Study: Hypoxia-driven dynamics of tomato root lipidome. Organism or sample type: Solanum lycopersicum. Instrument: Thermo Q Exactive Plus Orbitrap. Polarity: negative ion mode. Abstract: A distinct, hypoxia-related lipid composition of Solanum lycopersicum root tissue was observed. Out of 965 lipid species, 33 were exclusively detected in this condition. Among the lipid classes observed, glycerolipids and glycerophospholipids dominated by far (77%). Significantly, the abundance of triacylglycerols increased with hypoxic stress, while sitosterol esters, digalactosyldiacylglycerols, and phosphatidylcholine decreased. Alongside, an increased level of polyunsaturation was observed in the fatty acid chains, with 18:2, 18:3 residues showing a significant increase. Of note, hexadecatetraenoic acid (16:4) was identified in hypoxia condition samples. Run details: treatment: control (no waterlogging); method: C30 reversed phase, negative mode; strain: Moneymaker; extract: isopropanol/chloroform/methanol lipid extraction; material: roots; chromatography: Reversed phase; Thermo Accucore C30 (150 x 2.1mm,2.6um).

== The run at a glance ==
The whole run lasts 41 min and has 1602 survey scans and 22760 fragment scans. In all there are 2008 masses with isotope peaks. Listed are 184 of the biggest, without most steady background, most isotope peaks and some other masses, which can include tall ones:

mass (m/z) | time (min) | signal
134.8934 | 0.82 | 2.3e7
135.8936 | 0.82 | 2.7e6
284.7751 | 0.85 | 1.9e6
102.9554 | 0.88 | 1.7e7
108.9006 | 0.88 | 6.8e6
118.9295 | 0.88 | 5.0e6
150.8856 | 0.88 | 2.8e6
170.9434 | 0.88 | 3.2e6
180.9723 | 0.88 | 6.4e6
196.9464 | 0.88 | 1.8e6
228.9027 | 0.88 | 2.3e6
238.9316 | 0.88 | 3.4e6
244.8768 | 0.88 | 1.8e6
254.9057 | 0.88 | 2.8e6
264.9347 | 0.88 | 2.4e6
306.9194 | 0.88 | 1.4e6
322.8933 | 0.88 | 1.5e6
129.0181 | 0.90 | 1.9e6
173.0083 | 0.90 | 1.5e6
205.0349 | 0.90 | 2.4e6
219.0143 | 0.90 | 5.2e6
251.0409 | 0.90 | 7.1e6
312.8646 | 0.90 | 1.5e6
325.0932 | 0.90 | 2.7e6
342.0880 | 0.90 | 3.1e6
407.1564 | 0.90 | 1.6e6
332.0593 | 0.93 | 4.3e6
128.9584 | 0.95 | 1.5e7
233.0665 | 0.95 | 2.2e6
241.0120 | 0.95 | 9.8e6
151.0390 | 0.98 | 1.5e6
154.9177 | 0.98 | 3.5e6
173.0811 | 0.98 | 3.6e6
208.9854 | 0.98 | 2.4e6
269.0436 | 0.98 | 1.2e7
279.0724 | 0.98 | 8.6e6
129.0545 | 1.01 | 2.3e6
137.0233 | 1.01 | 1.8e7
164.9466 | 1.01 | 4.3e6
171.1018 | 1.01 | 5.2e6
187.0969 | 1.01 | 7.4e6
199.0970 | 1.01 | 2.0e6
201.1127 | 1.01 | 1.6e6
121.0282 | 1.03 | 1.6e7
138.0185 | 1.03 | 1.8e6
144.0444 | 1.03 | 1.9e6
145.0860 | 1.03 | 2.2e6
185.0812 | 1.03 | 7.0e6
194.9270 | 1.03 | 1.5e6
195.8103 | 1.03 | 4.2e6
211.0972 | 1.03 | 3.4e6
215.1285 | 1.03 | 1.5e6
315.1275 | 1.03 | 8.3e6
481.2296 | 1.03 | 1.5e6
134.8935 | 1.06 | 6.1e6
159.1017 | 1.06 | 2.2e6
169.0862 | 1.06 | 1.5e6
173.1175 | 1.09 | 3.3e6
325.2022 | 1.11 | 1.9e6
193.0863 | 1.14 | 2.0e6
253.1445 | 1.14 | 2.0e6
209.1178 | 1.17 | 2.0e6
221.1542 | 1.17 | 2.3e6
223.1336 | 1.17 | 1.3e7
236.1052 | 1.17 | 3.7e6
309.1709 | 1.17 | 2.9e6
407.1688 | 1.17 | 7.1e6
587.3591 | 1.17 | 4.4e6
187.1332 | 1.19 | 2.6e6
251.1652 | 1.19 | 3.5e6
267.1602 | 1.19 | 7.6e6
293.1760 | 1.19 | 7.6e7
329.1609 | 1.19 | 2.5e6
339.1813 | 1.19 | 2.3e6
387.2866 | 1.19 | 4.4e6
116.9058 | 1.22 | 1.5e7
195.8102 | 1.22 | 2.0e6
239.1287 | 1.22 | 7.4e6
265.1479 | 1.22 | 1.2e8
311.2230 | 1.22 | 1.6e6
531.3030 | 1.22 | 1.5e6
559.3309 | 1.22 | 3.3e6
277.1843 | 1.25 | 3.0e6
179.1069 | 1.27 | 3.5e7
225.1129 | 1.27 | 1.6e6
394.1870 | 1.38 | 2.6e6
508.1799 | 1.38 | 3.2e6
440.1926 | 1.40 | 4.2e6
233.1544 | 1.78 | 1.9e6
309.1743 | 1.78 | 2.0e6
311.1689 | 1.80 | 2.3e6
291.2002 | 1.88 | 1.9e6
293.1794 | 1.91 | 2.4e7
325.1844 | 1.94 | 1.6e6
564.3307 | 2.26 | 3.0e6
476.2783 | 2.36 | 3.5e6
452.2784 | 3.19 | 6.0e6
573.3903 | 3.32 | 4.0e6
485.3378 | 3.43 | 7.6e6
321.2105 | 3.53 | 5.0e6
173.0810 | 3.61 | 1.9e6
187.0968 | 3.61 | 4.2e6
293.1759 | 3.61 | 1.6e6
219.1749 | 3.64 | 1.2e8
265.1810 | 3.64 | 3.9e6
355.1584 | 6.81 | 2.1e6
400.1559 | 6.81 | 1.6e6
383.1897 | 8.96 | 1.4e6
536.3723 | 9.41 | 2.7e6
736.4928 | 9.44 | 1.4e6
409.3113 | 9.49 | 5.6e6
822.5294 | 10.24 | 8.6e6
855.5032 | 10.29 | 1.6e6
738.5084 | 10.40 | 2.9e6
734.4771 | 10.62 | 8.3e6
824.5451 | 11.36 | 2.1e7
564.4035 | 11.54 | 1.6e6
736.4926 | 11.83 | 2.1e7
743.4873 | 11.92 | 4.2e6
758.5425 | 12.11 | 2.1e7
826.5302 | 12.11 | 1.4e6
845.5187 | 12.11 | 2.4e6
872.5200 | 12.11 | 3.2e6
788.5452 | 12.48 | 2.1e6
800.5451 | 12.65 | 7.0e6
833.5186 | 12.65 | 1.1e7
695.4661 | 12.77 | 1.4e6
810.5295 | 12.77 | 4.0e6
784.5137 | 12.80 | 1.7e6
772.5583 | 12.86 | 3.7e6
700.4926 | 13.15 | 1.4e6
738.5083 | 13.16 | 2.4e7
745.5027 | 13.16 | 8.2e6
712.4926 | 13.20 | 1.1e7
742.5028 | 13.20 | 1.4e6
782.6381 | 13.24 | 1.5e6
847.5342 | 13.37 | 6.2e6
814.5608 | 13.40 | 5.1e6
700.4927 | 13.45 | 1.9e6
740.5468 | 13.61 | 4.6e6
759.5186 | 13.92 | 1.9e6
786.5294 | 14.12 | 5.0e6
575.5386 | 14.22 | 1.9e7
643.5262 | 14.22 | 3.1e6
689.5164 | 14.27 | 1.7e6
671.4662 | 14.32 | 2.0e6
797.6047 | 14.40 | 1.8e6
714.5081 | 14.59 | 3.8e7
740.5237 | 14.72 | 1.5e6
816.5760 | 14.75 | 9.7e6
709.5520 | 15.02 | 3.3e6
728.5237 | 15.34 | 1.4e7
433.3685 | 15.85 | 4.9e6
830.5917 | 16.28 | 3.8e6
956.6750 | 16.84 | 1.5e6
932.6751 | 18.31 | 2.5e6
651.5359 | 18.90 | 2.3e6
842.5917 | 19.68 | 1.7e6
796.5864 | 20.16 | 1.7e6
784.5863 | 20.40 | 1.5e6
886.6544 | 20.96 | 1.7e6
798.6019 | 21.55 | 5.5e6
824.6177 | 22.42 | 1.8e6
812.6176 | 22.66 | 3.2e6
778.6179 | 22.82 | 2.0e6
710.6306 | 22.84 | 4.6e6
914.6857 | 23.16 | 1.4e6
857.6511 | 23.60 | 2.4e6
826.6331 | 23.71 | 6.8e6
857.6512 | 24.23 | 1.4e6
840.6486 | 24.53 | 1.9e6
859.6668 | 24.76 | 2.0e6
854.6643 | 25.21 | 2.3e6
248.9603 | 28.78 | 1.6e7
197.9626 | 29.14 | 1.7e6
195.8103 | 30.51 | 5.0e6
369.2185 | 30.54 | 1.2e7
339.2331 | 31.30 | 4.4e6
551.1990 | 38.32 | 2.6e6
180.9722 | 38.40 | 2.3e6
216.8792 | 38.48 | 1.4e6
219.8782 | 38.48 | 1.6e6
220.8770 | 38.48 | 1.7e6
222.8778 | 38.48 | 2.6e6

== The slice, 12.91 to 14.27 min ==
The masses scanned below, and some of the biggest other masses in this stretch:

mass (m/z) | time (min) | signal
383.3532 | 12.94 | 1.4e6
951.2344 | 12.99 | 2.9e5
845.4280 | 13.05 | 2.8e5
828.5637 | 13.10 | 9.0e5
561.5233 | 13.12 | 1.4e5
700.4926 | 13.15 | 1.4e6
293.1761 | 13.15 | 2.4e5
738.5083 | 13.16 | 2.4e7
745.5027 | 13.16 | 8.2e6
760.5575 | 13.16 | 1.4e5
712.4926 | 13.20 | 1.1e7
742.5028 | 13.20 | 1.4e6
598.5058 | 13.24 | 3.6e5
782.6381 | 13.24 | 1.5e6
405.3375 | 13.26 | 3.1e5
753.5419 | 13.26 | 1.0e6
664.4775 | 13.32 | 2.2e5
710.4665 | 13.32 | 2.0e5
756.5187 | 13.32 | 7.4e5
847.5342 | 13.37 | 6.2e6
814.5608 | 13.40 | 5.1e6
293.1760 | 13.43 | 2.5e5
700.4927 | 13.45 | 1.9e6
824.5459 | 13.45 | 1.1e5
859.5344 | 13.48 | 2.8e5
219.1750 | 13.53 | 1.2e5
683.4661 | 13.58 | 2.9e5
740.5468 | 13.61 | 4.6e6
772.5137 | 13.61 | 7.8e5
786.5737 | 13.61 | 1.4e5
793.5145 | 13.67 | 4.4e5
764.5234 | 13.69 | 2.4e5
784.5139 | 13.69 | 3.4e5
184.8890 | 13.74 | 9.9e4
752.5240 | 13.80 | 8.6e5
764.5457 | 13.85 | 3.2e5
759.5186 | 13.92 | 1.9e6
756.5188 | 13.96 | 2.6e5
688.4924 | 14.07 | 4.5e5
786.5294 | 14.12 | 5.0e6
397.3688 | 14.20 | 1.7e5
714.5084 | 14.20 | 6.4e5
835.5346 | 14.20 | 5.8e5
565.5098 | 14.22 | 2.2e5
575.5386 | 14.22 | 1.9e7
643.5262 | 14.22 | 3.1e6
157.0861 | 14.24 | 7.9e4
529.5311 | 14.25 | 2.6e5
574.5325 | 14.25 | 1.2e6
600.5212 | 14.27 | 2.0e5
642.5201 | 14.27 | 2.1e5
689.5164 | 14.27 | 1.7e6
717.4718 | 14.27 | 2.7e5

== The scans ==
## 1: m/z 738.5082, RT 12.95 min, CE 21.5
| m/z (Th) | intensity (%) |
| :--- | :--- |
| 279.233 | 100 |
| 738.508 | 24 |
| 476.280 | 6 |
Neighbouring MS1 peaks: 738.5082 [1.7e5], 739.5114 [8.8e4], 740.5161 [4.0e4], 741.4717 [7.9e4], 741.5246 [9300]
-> [M-H]- of PE 18:2_18:2, C41H74NO8P (rule-based lipid annotation).
Peaks: 279.233: C18H31O2-; 738.508: precursor

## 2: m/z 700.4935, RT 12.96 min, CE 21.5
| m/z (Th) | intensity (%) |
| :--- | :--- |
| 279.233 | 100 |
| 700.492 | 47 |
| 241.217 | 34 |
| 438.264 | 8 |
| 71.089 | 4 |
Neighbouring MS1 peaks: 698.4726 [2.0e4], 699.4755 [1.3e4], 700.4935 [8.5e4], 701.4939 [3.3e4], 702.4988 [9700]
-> Tentative composition C38H71NO8P-.
Peaks: 241.217: C15H29O2-; 279.233: C18H31O2-; 700.492: precursor

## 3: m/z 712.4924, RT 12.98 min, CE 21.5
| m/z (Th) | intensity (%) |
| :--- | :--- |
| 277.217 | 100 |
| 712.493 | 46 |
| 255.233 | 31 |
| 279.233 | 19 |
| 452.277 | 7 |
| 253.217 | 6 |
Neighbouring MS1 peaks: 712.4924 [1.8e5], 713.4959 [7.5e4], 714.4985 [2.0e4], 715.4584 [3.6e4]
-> Lipid: PE 16:0_18:3 (C39H72NO8P, [M-H]-).
Peaks: 253.217: C16H29O2-; 255.233: C16H31O2-; 277.217: C18H29O2-; 279.233: C18H31O2-; 452.277: C21H43NO7P-; 712.493: precursor

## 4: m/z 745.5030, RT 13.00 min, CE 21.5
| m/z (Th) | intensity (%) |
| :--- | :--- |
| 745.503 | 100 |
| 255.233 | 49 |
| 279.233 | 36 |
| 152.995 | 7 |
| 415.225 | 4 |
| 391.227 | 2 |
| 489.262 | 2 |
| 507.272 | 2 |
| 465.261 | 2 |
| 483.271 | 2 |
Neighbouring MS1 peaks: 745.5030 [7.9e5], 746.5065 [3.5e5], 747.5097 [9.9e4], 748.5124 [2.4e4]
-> Level 3: PG 16:0_18:2 | C40H75O10P | [M-H]-.
Peaks: 255.233: C16H31O2-; 279.233: C18H31O2-; 391.227: C26H31O3-; 415.225: C21H36O6P-; 489.262: C24H42O8P-; 507.272: C24H44O9P-; 745.503: precursor

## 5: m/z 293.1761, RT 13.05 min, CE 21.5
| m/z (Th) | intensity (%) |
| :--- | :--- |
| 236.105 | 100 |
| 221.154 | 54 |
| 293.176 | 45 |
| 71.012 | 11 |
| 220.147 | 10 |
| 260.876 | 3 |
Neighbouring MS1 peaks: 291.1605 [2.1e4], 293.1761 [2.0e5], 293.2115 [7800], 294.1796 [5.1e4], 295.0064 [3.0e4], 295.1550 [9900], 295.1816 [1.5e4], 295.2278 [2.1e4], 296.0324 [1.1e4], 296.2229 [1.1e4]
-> Ion C17H25O4-, likely [M-H]- of C17H26O4; structure open. Estimated probability 0.99.
Candidates for C17H26O4 [M-H]-, with the chance of each: CC(C)(C)C1=CC(O)(CCC(=O)O)C=C(C(C)(C)C)C1=O 0.37; CCOC(=O)C1=CC(O)(C(C)(C)C)C(=O)C(C(C)(C)C)=C1 0.04; (3,5-ditert-butyl-4-hydroxyphenyl) 3-hydroxypropanoate, CC(C)(C)c1cc(OC(=O)CCO)cc(C(C)(C)C)c1O 0.04; not listed 0.55
Peaks: 221.154: C14H21O2-; 236.105: C13H16O4-•; 293.176: precursor

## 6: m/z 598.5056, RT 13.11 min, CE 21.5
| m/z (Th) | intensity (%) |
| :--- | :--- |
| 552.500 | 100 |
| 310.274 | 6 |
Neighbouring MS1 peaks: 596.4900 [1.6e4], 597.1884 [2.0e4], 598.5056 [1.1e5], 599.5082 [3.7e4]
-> Ion formula C35H68NO6-; adduct and structure open. Estimated probability 1.00. Likely class: Sphingolipids.
Peaks: 310.274: C19H36NO2-; 552.500: C34H66NO4-

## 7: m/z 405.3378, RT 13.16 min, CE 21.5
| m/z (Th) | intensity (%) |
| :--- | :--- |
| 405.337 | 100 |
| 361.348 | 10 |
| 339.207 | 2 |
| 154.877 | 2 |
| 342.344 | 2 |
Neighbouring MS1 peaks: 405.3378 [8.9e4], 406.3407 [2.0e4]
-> Ion formula C26H45O3-; adduct and structure open. Estimated probability 0.92.
Peaks: 361.348: C25H45O-; 405.337: precursor

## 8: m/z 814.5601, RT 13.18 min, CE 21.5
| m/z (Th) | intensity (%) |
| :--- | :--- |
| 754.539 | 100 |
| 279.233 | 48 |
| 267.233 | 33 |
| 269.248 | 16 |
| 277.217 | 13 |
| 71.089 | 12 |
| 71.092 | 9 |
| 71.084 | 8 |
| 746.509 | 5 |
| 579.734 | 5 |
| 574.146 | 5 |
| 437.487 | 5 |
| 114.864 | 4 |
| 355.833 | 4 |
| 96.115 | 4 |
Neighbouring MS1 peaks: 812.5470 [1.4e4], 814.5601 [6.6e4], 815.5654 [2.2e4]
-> Level 3: PC 35:3 | C43H80NO8P | [M+HCOO]-.
Peaks: 267.233: C17H31O2-; 269.248: C17H33O2-; 277.217: C18H29O2-; 279.233: C18H31O2-; 754.539: C42H77NO8P-

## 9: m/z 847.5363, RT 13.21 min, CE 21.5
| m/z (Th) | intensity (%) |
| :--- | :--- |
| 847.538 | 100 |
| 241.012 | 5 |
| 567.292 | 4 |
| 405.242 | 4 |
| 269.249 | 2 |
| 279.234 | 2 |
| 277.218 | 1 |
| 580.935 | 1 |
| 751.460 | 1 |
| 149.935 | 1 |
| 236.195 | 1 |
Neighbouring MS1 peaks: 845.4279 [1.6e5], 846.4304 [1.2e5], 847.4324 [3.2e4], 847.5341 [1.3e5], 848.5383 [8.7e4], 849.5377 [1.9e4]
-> Level 3: PI 17:0_18:2 | C44H81O13P | [M-H]-.
Peaks: 241.012: C6H10O8P-; 269.249: C17H33O2-; 277.218: C18H29O2-; 405.242: C20H38O6P-; 567.292: C26H48O11P-; 847.538: precursor

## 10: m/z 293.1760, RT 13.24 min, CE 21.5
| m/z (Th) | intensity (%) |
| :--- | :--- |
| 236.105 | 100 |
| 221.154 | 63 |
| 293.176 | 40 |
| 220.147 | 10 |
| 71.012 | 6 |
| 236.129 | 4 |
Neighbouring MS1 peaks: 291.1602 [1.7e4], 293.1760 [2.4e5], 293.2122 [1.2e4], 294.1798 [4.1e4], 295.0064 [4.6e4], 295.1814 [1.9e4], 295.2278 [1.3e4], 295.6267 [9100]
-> Ion formula C17H25O4-; adduct and structure open. Estimated probability 1.00.
Peaks: 221.154: C14H21O2-; 236.105: C13H16O4-•; 293.176: precursor

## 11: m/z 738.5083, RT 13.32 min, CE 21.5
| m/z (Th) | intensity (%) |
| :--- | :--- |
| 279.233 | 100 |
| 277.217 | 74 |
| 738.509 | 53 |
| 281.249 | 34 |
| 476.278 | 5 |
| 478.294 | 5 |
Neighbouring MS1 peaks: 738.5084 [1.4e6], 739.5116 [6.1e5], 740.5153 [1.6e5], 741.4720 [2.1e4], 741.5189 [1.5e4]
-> [M-H]- of PE 36:4, C41H74NO8P (rule-based lipid annotation). Sum composition; the individual chains are not resolved.
Peaks: 277.217: C18H29O2-; 279.233: C18H31O2-; 281.249: C18H33O2-; 476.278: C23H43NO7P-; 478.294: C23H45NO7P-; 738.509: precursor

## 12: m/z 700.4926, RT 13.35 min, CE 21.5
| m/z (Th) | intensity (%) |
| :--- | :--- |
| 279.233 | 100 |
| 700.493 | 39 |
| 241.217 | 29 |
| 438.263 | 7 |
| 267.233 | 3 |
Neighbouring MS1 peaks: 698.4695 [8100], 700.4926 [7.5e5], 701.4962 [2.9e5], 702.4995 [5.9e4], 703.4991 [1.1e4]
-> [M-H]- of PE 15:0_18:2, C38H72NO8P (rule-based lipid annotation).
Peaks: 241.217: C15H29O2-; 279.233: C18H31O2-; 438.263: C20H41NO7P-; 700.493: precursor

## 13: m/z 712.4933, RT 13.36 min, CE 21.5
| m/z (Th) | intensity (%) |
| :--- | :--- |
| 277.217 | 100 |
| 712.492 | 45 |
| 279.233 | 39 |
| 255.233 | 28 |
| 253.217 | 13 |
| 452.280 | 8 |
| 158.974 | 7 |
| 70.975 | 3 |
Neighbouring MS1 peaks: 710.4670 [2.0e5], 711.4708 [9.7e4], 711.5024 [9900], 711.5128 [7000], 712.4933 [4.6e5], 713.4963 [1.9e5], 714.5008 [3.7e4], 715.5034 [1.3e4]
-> phosphatidylethanolamine; PE 34:3; C39H72NO8P; [M-H]-.
Peaks: 253.217: C16H29O2-; 255.233: C16H31O2-; 277.217: C18H29O2-; 279.233: C18H31O2-; 712.492: precursor

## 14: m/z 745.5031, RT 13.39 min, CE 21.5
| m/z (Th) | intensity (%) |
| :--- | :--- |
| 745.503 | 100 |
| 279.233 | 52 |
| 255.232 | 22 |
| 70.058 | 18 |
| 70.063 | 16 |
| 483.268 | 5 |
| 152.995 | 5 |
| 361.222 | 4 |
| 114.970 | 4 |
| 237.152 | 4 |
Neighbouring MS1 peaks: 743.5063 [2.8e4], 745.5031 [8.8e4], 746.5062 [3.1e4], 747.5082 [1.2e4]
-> [M-H]- of PG 16:0_18:2, C40H75O10P (rule-based lipid annotation). Double-bond positions are not determined.
Peaks: 255.232: C16H31O2-; 279.233: C18H31O2-; 361.222: C18H33O7-; 745.503: precursor

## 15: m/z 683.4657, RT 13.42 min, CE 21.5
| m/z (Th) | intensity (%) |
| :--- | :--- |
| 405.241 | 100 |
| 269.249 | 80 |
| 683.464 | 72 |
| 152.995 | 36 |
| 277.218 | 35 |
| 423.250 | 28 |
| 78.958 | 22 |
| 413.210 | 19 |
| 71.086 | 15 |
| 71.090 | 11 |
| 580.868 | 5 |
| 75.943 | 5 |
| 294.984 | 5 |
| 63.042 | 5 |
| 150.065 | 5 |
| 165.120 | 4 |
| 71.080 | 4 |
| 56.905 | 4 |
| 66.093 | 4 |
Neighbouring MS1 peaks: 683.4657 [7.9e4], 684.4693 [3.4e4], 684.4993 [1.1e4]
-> [M-H]- of PA 17:0_18:3, C38H69O8P (rule-based lipid annotation). Double-bond positions are not determined.
Peaks: 71.086: C5H11-; 269.249: C17H33O2-; 277.218: C18H29O2-; 405.241: C20H38O6P-; 413.210: C21H34O6P-; 423.250: C20H40O7P-; 683.464: precursor

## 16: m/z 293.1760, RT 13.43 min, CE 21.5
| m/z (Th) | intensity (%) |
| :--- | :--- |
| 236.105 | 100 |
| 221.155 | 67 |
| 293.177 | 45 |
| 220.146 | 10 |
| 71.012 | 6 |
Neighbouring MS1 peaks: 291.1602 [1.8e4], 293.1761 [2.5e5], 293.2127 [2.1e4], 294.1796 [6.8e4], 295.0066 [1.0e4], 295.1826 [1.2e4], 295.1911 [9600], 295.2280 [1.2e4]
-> Ion C17H25O4-, likely [M-H]- of C17H26O4; structure open. Estimated probability 0.99.
Candidates for C17H26O4 [M-H]-, with the chance of each: CC(C)(C)C1=CC(O)(CCC(=O)O)C=C(C(C)(C)C)C1=O 0.37; CCOC(=O)C1=CC(O)(C(C)(C)C)C(=O)C(C(C)(C)C)=C1 0.04; (3,5-ditert-butyl-4-hydroxyphenyl) 3-hydroxypropanoate, CC(C)(C)c1cc(OC(=O)CCO)cc(C(C)(C)C)c1O 0.04; not listed 0.55
Peaks: 221.155: C14H21O2-; 236.105: C13H16O4-•; 293.177: precursor

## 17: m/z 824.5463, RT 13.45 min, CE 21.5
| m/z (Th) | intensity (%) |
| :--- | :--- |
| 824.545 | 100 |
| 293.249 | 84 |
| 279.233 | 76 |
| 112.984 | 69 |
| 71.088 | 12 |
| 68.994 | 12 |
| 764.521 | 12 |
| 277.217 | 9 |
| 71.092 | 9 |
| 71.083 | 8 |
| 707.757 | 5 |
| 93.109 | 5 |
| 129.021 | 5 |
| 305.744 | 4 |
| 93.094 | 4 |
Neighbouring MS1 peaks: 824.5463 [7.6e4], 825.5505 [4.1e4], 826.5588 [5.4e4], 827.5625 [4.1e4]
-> PC 18:2_18:3, C44H78NO8P, [M+HCOO]-; phosphatidylcholine by its class-specific fragments.
Peaks: 277.217: C18H29O2-; 279.233: C18H31O2-; 293.249: C19H33O2-; 824.545: precursor

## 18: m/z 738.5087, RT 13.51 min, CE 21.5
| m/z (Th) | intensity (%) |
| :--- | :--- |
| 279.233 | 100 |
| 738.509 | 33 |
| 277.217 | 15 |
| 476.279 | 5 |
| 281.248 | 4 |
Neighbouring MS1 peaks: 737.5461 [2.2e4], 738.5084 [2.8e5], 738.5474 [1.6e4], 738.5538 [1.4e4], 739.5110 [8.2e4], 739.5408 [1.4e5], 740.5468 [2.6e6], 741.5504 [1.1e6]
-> Level 3: PE 18:2_18:2 | C41H74NO8P | [M-H]-.
Peaks: 277.217: C18H29O2-; 279.233: C18H31O2-; 281.248: C18H33O2-; 476.279: C23H43NO7P-; 738.509: precursor

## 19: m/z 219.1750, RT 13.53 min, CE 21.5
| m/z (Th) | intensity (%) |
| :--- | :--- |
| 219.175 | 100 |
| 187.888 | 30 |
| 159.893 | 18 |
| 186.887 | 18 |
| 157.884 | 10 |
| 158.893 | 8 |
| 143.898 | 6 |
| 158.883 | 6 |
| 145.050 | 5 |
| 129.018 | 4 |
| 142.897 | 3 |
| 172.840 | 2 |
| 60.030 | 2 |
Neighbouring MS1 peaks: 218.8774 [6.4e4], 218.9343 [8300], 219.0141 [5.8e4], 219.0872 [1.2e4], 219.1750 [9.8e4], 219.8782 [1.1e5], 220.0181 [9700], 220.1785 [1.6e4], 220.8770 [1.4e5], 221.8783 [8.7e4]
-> Likely inorganic or metal-containing ion. Estimated probability 0.80. The spectrum may be mixed.

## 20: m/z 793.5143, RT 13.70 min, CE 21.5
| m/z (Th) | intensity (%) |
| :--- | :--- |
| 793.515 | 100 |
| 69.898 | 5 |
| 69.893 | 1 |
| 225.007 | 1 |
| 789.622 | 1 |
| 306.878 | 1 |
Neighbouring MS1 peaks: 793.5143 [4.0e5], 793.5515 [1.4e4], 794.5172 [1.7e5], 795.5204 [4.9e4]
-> SQDG 32:0, C41H78O12S, [M-H]-; sulfoquinovosyldiacylglycerol by its class-specific fragments. Only the total of carbons and double bonds is known.
Peaks: 225.007: C6H9O7S-; 793.515: precursor

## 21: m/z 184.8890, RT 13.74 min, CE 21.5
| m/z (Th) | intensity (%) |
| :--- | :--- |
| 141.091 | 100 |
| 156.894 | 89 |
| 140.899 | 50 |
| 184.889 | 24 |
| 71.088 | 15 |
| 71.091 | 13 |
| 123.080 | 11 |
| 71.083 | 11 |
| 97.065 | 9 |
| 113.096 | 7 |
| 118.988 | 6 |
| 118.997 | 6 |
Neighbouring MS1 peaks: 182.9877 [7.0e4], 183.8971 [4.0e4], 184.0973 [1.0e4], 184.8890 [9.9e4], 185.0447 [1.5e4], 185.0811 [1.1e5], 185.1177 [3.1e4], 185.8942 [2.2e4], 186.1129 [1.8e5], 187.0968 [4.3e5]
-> Neutral losses: CO to 156.894, CO2 to 140.899. The spectrum may be mixed.

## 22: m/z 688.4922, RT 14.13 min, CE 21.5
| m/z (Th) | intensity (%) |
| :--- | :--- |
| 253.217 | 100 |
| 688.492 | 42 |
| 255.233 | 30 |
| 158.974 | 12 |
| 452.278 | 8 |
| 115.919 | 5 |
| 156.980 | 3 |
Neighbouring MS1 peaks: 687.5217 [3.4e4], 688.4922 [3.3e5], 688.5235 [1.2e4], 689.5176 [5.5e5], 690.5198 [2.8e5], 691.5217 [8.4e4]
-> [M-H]- of PE 16:0_16:1, C37H72NO8P (rule-based lipid annotation).
Peaks: 253.217: C16H29O2-; 255.233: C16H31O2-; 452.278: C21H43NO7P-; 688.492: precursor

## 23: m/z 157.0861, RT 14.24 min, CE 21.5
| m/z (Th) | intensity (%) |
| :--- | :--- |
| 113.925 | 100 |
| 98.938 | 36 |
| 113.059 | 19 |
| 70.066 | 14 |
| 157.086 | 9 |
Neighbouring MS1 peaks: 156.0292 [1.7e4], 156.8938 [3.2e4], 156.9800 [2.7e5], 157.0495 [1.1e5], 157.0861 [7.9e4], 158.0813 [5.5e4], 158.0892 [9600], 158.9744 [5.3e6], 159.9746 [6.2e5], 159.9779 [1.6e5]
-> Likely inorganic or metal-containing ion. Estimated probability 0.80. The spectrum may be mixed.

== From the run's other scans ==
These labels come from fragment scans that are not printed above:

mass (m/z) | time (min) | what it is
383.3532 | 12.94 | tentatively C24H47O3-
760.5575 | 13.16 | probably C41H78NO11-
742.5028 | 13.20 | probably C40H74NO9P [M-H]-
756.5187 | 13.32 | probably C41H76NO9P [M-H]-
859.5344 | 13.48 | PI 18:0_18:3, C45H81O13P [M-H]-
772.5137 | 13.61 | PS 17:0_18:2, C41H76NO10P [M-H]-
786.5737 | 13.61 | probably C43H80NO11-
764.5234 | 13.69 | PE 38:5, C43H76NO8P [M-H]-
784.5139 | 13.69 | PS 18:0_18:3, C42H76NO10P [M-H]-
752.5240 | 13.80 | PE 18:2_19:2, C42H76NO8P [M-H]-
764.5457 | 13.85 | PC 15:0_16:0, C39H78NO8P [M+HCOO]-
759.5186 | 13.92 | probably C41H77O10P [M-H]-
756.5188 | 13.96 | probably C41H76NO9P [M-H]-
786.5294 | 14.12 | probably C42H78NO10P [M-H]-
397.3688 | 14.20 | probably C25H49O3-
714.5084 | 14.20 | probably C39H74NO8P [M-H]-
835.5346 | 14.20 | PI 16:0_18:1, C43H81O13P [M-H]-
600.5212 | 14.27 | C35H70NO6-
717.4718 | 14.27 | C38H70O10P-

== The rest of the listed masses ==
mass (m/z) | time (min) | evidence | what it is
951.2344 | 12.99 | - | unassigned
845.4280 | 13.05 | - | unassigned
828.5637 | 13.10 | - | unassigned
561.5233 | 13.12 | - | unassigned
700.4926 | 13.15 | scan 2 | tentatively C38H71NO8P-
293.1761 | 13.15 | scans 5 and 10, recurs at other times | probably C17H26O4 [M-H]- (perhaps background, or a peak's tail)
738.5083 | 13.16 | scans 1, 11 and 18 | PE 18:2_18:2, C41H74NO8P [M-H]-
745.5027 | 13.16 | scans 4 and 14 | PG 16:0_18:2 or its isomer BMP, C40H75O10P [M-H]-
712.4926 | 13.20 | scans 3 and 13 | PE 16:0_18:3, C39H72NO8P [M-H]-
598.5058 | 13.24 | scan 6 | C35H68NO6-
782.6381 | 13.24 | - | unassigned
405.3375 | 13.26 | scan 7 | C26H45O3-
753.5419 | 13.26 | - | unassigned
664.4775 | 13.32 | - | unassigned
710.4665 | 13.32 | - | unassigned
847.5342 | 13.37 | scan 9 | PI 17:0_18:2, C44H81O13P [M-H]-
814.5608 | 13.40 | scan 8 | PC 35:3, C43H80NO8P [M+HCOO]-
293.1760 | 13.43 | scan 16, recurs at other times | probably C17H26O4 [M-H]- (perhaps background, or a peak's tail)
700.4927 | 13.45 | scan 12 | PE 15:0_18:2, C38H72NO8P [M-H]-
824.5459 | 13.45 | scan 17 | PC 18:2_18:3, C44H78NO8P [M+HCOO]-
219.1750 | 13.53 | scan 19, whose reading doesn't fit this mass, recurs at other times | unassigned (perhaps background, or a peak's tail)
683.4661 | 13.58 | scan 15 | PA 17:0_18:3, C38H69O8P [M-H]-
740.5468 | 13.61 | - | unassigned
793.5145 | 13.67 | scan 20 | SQDG 32:0, C41H78O12S [M-H]-
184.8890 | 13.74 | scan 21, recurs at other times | unassigned (perhaps background, or a peak's tail)
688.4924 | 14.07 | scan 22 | PE 16:0_16:1, C37H72NO8P [M-H]-
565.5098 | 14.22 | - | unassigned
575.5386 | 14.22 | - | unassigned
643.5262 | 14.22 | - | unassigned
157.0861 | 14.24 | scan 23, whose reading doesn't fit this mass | unassigned
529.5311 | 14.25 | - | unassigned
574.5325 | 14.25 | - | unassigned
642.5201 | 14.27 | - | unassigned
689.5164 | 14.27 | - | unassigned